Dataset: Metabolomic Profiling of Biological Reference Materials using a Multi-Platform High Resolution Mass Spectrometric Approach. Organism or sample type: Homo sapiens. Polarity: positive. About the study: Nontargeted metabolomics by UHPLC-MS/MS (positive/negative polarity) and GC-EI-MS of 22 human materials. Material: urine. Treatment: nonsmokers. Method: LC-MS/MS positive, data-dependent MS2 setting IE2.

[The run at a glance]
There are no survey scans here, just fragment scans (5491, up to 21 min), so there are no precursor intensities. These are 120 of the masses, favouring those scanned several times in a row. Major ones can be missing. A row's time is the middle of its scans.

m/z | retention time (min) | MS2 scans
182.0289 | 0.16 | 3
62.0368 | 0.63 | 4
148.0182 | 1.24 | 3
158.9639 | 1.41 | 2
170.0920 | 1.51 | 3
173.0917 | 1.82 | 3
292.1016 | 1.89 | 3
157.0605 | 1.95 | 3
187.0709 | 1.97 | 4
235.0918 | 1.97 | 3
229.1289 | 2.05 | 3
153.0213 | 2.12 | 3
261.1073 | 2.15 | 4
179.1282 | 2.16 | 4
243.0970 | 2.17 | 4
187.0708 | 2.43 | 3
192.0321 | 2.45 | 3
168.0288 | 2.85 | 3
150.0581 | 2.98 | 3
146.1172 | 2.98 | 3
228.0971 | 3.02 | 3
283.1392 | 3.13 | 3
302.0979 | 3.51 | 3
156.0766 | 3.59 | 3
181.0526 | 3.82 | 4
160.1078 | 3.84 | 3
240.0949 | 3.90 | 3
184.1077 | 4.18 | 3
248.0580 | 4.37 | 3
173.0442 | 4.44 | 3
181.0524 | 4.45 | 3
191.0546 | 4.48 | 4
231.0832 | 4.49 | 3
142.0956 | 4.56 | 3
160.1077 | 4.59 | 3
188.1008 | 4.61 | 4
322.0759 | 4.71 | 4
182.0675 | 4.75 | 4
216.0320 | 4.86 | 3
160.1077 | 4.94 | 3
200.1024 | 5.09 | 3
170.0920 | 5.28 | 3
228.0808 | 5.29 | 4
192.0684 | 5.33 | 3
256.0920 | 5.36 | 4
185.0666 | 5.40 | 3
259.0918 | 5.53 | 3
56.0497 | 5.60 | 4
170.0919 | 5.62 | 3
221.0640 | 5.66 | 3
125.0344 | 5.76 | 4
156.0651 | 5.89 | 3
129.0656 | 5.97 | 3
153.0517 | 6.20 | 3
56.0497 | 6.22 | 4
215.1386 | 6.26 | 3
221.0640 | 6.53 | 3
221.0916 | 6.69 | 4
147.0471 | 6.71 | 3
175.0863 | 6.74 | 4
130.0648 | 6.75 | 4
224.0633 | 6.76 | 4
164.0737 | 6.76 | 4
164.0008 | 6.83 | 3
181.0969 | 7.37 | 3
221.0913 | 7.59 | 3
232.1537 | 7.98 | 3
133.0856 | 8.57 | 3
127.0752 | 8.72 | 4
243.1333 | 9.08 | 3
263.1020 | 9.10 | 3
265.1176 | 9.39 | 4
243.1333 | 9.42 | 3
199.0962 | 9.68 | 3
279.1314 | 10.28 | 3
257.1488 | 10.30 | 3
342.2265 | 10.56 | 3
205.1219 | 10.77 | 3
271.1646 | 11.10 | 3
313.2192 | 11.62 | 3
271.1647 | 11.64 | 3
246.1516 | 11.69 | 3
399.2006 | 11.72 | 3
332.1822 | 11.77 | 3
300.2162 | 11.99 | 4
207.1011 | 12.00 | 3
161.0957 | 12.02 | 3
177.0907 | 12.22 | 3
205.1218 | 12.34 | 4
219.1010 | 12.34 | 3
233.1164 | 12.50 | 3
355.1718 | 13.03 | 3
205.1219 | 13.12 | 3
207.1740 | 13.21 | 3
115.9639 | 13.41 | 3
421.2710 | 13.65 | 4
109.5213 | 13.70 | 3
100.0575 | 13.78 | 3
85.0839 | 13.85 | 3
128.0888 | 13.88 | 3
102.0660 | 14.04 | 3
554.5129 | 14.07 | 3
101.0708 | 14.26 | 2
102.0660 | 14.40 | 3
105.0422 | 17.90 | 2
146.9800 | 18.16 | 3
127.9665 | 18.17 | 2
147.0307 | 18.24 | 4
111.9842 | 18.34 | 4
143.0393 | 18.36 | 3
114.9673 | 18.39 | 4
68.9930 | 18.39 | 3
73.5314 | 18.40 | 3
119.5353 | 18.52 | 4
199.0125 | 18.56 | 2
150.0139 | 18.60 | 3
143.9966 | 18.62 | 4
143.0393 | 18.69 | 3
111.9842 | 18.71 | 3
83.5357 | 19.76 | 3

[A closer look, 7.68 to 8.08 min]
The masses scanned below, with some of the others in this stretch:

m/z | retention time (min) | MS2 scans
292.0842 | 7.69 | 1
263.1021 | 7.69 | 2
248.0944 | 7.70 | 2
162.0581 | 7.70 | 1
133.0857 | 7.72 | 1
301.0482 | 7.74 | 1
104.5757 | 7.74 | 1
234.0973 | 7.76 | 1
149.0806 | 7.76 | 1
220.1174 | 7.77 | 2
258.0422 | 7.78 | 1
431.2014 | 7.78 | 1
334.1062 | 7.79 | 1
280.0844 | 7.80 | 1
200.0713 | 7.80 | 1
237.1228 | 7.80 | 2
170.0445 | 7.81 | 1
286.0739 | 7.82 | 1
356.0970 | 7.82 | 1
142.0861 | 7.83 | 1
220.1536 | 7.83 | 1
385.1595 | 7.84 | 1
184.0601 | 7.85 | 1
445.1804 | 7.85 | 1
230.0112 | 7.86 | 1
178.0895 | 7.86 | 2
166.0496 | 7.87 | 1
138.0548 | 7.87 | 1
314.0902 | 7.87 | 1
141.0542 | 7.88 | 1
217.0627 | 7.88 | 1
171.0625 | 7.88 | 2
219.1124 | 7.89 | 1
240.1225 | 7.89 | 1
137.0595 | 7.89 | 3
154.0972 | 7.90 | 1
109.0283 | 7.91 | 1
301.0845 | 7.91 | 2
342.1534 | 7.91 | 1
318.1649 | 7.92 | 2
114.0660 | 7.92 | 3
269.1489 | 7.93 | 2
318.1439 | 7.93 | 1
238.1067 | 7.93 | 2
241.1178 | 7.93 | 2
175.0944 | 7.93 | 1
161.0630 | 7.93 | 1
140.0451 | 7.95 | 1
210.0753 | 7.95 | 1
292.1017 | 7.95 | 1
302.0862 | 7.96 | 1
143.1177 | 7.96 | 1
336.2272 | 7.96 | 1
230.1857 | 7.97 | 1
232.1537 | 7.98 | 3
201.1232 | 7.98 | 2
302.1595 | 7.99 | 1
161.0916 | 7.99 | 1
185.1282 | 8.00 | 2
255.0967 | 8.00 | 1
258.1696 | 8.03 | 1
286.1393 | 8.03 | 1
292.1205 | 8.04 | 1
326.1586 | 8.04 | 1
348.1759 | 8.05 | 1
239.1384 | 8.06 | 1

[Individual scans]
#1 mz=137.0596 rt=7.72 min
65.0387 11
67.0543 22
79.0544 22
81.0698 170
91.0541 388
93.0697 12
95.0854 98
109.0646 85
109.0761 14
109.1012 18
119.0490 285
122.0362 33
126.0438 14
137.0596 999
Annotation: Assigned ions: 119.0490 C8H7O+, 109.0646 C7H9O+, 91.0541 C7H7+, 81.0698 C6H9+. Composition C8H9O2+; not identified further. May be an in-source fragment.

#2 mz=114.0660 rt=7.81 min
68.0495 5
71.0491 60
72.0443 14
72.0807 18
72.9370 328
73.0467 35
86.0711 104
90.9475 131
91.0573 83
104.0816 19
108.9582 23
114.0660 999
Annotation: Best ion formula, uncertain: C4H8N3O+. This spectrum alone may not be enough to confirm it.

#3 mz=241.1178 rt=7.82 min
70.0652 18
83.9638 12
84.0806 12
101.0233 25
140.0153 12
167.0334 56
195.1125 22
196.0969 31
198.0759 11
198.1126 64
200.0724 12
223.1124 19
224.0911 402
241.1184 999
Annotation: Fragments: 224.0911 C11H14NO4+, 198.1126 C10H16NO3+, 167.0334 C8H7O4+. Composition C11H17N2O4+; not identified further.

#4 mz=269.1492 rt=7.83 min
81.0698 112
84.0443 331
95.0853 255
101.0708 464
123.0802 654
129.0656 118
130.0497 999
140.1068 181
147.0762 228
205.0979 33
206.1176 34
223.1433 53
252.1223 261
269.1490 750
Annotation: Fragment formulas: 130.0497 C5H8NO3+, 123.0802 C8H11O+. Ion C13H21N2O4+, likely [M+H]+ of C13H20N2O4; structure open.

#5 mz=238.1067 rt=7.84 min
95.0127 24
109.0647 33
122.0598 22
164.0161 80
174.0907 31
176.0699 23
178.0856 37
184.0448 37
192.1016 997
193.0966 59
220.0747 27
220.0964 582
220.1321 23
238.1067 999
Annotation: Assigned ions: 220.0964 C12H14NO3+, 192.1016 C11H14NO2+. Ion C12H16NO4+, likely [M+H]+ of C12H15NO4; structure open.

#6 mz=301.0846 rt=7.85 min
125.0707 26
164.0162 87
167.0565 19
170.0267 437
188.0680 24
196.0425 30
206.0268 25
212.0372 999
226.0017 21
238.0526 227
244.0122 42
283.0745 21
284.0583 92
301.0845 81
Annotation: Fragments: 284.0583 C12H14NO5S+, 238.0526 C11H12NO3S+, 212.0372 C9H10NO3S+, 170.0267 C7H8NO2S+. Ion C12H17N2O5S+, likely [M+H]+ of C12H16N2O5S; structure open. Likely class: Carboxylic acids and derivatives.

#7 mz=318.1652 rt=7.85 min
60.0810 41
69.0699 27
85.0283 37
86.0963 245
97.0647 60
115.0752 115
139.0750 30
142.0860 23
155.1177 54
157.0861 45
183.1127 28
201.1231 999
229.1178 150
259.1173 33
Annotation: Assigned ions: 229.1178 C10H17N2O4+, 201.1231 C9H17N2O3+, 155.1177 C8H15N2O+, 115.0752 C6H11O2+, 97.0647 C6H9O+, 86.0963 C5H12N+. Ion C13H24N3O6+, likely [M+H]+ of C13H23N3O6; structure open.

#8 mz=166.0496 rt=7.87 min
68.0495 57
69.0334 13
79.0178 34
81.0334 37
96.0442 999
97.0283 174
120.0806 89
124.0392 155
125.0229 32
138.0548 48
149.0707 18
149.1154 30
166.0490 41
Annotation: Assigned product ions: 124.0392 C6H6NO2+, 97.0283 C5H5O2+, 96.0442 C5H6NO+. Composition C8H8NO3+; not identified further.

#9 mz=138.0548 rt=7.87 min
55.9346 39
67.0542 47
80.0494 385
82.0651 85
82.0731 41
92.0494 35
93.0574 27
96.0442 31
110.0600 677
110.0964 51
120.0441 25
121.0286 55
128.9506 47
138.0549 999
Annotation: Fragments: 110.0600 C6H8NO+, 82.0651 C5H8N+, 80.0494 C5H6N+. Composition C7H8NO2+; not identified further.

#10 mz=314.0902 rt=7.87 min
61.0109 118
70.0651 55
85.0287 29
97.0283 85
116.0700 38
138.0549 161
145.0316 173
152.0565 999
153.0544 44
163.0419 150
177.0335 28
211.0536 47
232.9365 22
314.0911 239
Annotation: Fragment formulas: 152.0565 C5H6N5O+, 145.0316 C6H9O2S+. Ion C11H16N5O4S+, likely [M+H]+ of C11H15N5O4S; structure open.
Candidates for C11H15N5O4S [M+H]+, with the chance of each: CSCC1OC(n2cnc3c(=O)[nH]c(N)nc32)C(O)C1O 0.51; CSCC1OC(n2c(=O)[nH]c3c(N)ncnc32)C(O)C1O 0.04; none of these 0.45

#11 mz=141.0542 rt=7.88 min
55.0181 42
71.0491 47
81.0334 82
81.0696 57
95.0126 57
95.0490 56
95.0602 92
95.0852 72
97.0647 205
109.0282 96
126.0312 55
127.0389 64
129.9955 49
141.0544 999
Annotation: Assigned product ions: 127.0389 C6H7O3+, 109.0282 C6H5O2+, 97.0647 C6H9O+, 81.0334 C5H5O+. Ion C7H9O3+, likely [M+H]+ of C7H8O3; structure open.
Candidates for C7H8O3 [M+H]+, with the chance of each: 2-Methoxyhydroquinone, COc1cc(O)ccc1O 0.17; 2-methoxyresorcinol, COc1c(O)cccc1O 0.07; 3-Methoxycatechol, COc1cccc(O)c1O 0.06; 4-methoxybenzene-1,3-diol, COc1ccc(O)cc1O 0.05; 4-Methoxybenzene-1,2-diol, COc1ccc(O)c(O)c1 0.04; none of these 0.61

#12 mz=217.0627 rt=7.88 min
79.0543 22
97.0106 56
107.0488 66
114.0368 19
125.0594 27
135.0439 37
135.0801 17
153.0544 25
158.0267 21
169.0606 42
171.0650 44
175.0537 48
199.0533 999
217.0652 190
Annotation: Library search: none. Formula: undetermined. Losses from the precursor: H2O to 199.0533. Small ions: 107.0488 C7H7O+.

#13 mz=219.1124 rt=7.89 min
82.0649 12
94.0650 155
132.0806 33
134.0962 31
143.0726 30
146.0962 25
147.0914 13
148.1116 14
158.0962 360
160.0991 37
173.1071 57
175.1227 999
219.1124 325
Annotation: Assigned product ions: 175.1227 C11H15N2+, 158.0962 C11H12N+, 94.0650 C6H8N+. Composition C12H15N2O2+; not identified further.

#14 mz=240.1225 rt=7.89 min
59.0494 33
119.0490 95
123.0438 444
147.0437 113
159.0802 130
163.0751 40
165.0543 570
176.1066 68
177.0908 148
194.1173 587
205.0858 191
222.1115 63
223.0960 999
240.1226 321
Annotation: Fragment formulas: 223.0960 C12H15O4+, 194.1173 C11H16NO2+, 165.0543 C9H9O3+, 123.0438 C7H7O2+. Composition C12H18NO4+; not identified further.

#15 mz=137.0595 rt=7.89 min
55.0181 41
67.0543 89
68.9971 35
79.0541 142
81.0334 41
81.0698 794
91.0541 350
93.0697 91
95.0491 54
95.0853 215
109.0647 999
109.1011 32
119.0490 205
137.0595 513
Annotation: Assigned ions: 119.0490 C8H7O+, 109.0647 C7H9O+, 91.0541 C7H7+, 81.0698 C6H9+. Composition C8H9O2+; not identified further.

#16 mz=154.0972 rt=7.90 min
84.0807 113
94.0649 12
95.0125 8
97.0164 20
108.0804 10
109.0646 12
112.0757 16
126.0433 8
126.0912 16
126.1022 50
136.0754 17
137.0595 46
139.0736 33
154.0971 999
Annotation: Assigned product ions: 126.1022 C6H12N3+, 112.0757 C6H10NO+, 84.0807 C5H10N+. Ion C7H12N3O+, likely [M+H]+ of C7H11N3O; structure open.

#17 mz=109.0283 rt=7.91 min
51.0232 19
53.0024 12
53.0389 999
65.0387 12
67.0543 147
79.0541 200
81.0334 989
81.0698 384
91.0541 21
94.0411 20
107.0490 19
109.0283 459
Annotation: Peaks explained: 81.0334 C5H5O+, 53.0389 C4H5+. Composition C6H5O2+; not identified further.
Candidates, with the chance of each: 5-Hydroxymethyl-2-furancarboxaldehyde, O=Cc1ccc(CO)o1 as [M+H-H2O]+ 0.11; 1,4-benzoquinone, O=C1C=CC(=O)C=C1 as [M+H]+ 0.04; none of these 0.85

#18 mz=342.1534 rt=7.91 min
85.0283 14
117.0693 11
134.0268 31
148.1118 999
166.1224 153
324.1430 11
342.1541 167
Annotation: Assigned ions: 166.1224 C10H16NO+, 148.1118 C10H14N+. Composition C16H24NO7+; not identified further.

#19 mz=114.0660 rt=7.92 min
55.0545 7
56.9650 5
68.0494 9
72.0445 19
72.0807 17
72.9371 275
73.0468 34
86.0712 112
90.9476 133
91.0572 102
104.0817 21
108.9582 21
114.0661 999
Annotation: Best ion formula, uncertain: C4H8N3O+. This spectrum alone may not be enough to confirm it.

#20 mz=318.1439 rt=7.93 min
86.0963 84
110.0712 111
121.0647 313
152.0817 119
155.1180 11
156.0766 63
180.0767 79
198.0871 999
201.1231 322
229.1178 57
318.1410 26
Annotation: Fragments: 198.0871 C8H12N3O3+, 152.0817 C7H10N3O+, 121.0647 C8H9O+, 110.0712 C5H8N3+. Ion C16H20N3O4+, likely [M+H]+ of C16H19N3O4; structure open.

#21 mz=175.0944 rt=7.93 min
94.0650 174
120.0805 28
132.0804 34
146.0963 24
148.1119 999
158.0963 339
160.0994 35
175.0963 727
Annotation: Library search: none. Formula: undetermined. Small ions: 94.0650 C6H8N+.

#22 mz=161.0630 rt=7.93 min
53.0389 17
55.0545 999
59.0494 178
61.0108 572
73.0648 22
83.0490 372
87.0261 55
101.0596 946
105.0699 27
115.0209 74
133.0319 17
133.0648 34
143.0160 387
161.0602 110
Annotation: Best ion formula, uncertain: C7H13O2S+. Another ion of the same compound would help confirm this.

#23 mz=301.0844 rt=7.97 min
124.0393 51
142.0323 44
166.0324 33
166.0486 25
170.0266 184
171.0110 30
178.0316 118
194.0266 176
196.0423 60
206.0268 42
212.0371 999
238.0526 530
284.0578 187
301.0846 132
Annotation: Peaks explained: 238.0526 C11H12NO3S+, 212.0371 C9H10NO3S+. Composition C12H17N2O5S+; not identified further.

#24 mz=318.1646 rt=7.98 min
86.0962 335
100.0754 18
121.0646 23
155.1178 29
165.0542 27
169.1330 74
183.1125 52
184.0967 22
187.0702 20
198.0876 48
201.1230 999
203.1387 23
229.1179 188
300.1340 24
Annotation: Peaks explained: 229.1179 C10H17N2O4+, 201.1230 C9H17N2O3+, 198.0876 C8H12N3O3+, 183.1125 C9H15N2O2+, 169.1330 C9H17N2O+, 86.0962 C5H12N+. Ion C13H24N3O6+, likely [M+H]+ of C13H23N3O6; structure open.
Candidates for C13H23N3O6 [M+H]+, with the chance of each: Asp-Ile-Ala, CCC(C)C(NC(=O)C(N)CC(=O)O)C(=O)NC(C)C(=O)O 0.12; Asp-Leu-Ala, CC(C)CC(NC(=O)C(N)CC(=O)O)C(=O)NC(C)C(=O)O 0.11; none of these 0.77

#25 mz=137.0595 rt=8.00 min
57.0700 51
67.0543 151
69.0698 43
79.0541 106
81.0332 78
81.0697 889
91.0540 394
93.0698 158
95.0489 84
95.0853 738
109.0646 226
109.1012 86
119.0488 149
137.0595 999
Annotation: Peaks explained: 109.0646 C7H9O+, 91.0540 C7H7+, 81.0697 C6H9+. Ion C8H9O2+, likely [M+H]+ of C8H8O2; structure open.

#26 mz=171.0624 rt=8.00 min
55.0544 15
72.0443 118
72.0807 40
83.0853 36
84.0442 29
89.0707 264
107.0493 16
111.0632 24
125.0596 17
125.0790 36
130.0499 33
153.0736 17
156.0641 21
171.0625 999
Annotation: Best ion formula, uncertain: C6H12NaO4+.

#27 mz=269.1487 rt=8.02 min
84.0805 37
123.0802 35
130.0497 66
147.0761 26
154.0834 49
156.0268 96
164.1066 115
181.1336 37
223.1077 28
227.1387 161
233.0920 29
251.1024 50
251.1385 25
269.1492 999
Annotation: Assigned ions: 227.1387 C11H19N2O3+, 164.1066 C10H14NO+, 130.0497 C5H8NO3+. Ion C13H21N2O4+, likely [M+H]+ of C13H20N2O4; structure open. Likely class: Carboxylic acids and derivatives.
Candidates for C13H20N2O4 [M+H]+, with the chance of each: CC(=O)NC(CCCCNCc1ccco1)C(=O)O 0.13; none of these 0.87

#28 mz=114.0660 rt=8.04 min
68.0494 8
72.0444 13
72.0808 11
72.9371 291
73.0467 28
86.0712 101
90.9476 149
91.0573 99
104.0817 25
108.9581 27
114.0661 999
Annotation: Best ion formula, uncertain: C4H8N3O+. This spectrum alone may not be enough to confirm it.

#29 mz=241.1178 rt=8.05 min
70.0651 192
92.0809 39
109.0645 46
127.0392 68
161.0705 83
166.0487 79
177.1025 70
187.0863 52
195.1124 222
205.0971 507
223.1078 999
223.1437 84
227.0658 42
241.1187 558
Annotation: Assigned ions: 223.1078 C11H15N2O3+, 205.0971 C11H13N2O2+, 195.1124 C10H15N2O2+, 70.0651 C4H8N+. Ion C11H17N2O4+, likely [M+H]+ of C11H16N2O4; structure open.
Candidates for C11H16N2O4 [M+H]+, with the chance of each: 3-[3,5-bis(2-hydroxyethyl)pyrazin-2-yl]propanoic acid, O=C(O)CCc1ncc(CCO)nc1CCO 0.06; 3-[3,6-bis(2-hydroxyethyl)pyrazin-2-yl]propanoic acid, O=C(O)CCc1nc(CCO)cnc1CCO 0.05; none of these 0.89

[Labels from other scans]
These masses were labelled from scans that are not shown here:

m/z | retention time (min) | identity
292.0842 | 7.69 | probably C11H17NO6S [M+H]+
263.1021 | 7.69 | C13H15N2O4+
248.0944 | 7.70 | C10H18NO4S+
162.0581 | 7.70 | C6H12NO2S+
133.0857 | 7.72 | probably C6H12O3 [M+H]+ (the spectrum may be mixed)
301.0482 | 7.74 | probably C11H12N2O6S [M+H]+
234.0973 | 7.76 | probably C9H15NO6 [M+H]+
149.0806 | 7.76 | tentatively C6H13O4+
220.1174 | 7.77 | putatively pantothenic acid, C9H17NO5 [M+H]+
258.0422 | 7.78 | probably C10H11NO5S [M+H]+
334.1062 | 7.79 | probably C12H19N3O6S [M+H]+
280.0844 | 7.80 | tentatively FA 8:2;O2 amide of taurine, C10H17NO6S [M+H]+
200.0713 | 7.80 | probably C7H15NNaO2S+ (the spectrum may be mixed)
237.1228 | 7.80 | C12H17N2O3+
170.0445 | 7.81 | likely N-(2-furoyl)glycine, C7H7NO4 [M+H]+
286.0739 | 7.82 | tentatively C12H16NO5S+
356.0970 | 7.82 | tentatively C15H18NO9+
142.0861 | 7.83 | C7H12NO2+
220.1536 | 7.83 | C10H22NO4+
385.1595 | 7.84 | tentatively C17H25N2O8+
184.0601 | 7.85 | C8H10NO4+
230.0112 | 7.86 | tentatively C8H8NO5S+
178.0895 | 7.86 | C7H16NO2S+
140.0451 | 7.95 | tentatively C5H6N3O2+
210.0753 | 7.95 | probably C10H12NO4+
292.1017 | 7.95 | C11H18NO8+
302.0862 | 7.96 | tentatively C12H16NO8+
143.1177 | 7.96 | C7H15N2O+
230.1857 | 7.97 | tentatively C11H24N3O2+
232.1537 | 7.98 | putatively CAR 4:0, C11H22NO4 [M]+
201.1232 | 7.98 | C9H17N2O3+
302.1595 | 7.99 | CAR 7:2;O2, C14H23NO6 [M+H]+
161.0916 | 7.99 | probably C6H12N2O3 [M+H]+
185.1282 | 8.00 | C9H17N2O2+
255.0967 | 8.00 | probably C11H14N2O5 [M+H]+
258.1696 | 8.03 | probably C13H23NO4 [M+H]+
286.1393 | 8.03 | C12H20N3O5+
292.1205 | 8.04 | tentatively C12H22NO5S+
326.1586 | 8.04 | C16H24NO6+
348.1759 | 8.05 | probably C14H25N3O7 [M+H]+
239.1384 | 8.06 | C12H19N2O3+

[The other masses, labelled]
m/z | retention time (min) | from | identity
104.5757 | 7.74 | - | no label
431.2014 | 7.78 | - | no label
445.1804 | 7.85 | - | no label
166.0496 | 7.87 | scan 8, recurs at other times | C8H8NO3+ (perhaps background, or a peak's tail)
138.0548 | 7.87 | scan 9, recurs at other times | C7H8NO2+ (perhaps background, or a peak's tail)
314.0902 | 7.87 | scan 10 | probably C11H15N5O4S [M+H]+
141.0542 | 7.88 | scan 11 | probably C7H8O3 [M+H]+
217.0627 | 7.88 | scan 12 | no label
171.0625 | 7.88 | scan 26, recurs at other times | tentatively C6H12NaO4+ (perhaps background, or a peak's tail)
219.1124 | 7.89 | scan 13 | C12H15N2O2+
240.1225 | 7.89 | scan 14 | C12H18NO4+
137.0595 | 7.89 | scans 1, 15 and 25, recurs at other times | probably C8H8O2 [M+H]+ (perhaps background, or a peak's tail)
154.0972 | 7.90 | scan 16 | probably C7H11N3O [M+H]+
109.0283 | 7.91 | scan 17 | C6H5O2+
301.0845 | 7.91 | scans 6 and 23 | probably C12H16N2O5S [M+H]+
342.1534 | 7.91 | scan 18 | C16H24NO7+
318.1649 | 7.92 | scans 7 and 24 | probably C13H23N3O6 [M+H]+
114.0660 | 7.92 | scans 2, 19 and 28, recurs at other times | tentatively C4H8N3O+ (perhaps background, or a peak's tail)
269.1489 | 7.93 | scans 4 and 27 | probably C13H20N2O4 [M+H]+
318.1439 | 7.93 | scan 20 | probably C16H19N3O4 [M+H]+
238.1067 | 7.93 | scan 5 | probably C12H15NO4 [M+H]+
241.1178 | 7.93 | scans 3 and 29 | probably C11H16N2O4 [M+H]+
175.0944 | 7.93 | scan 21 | no label
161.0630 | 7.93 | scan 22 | tentatively C7H13O2S+
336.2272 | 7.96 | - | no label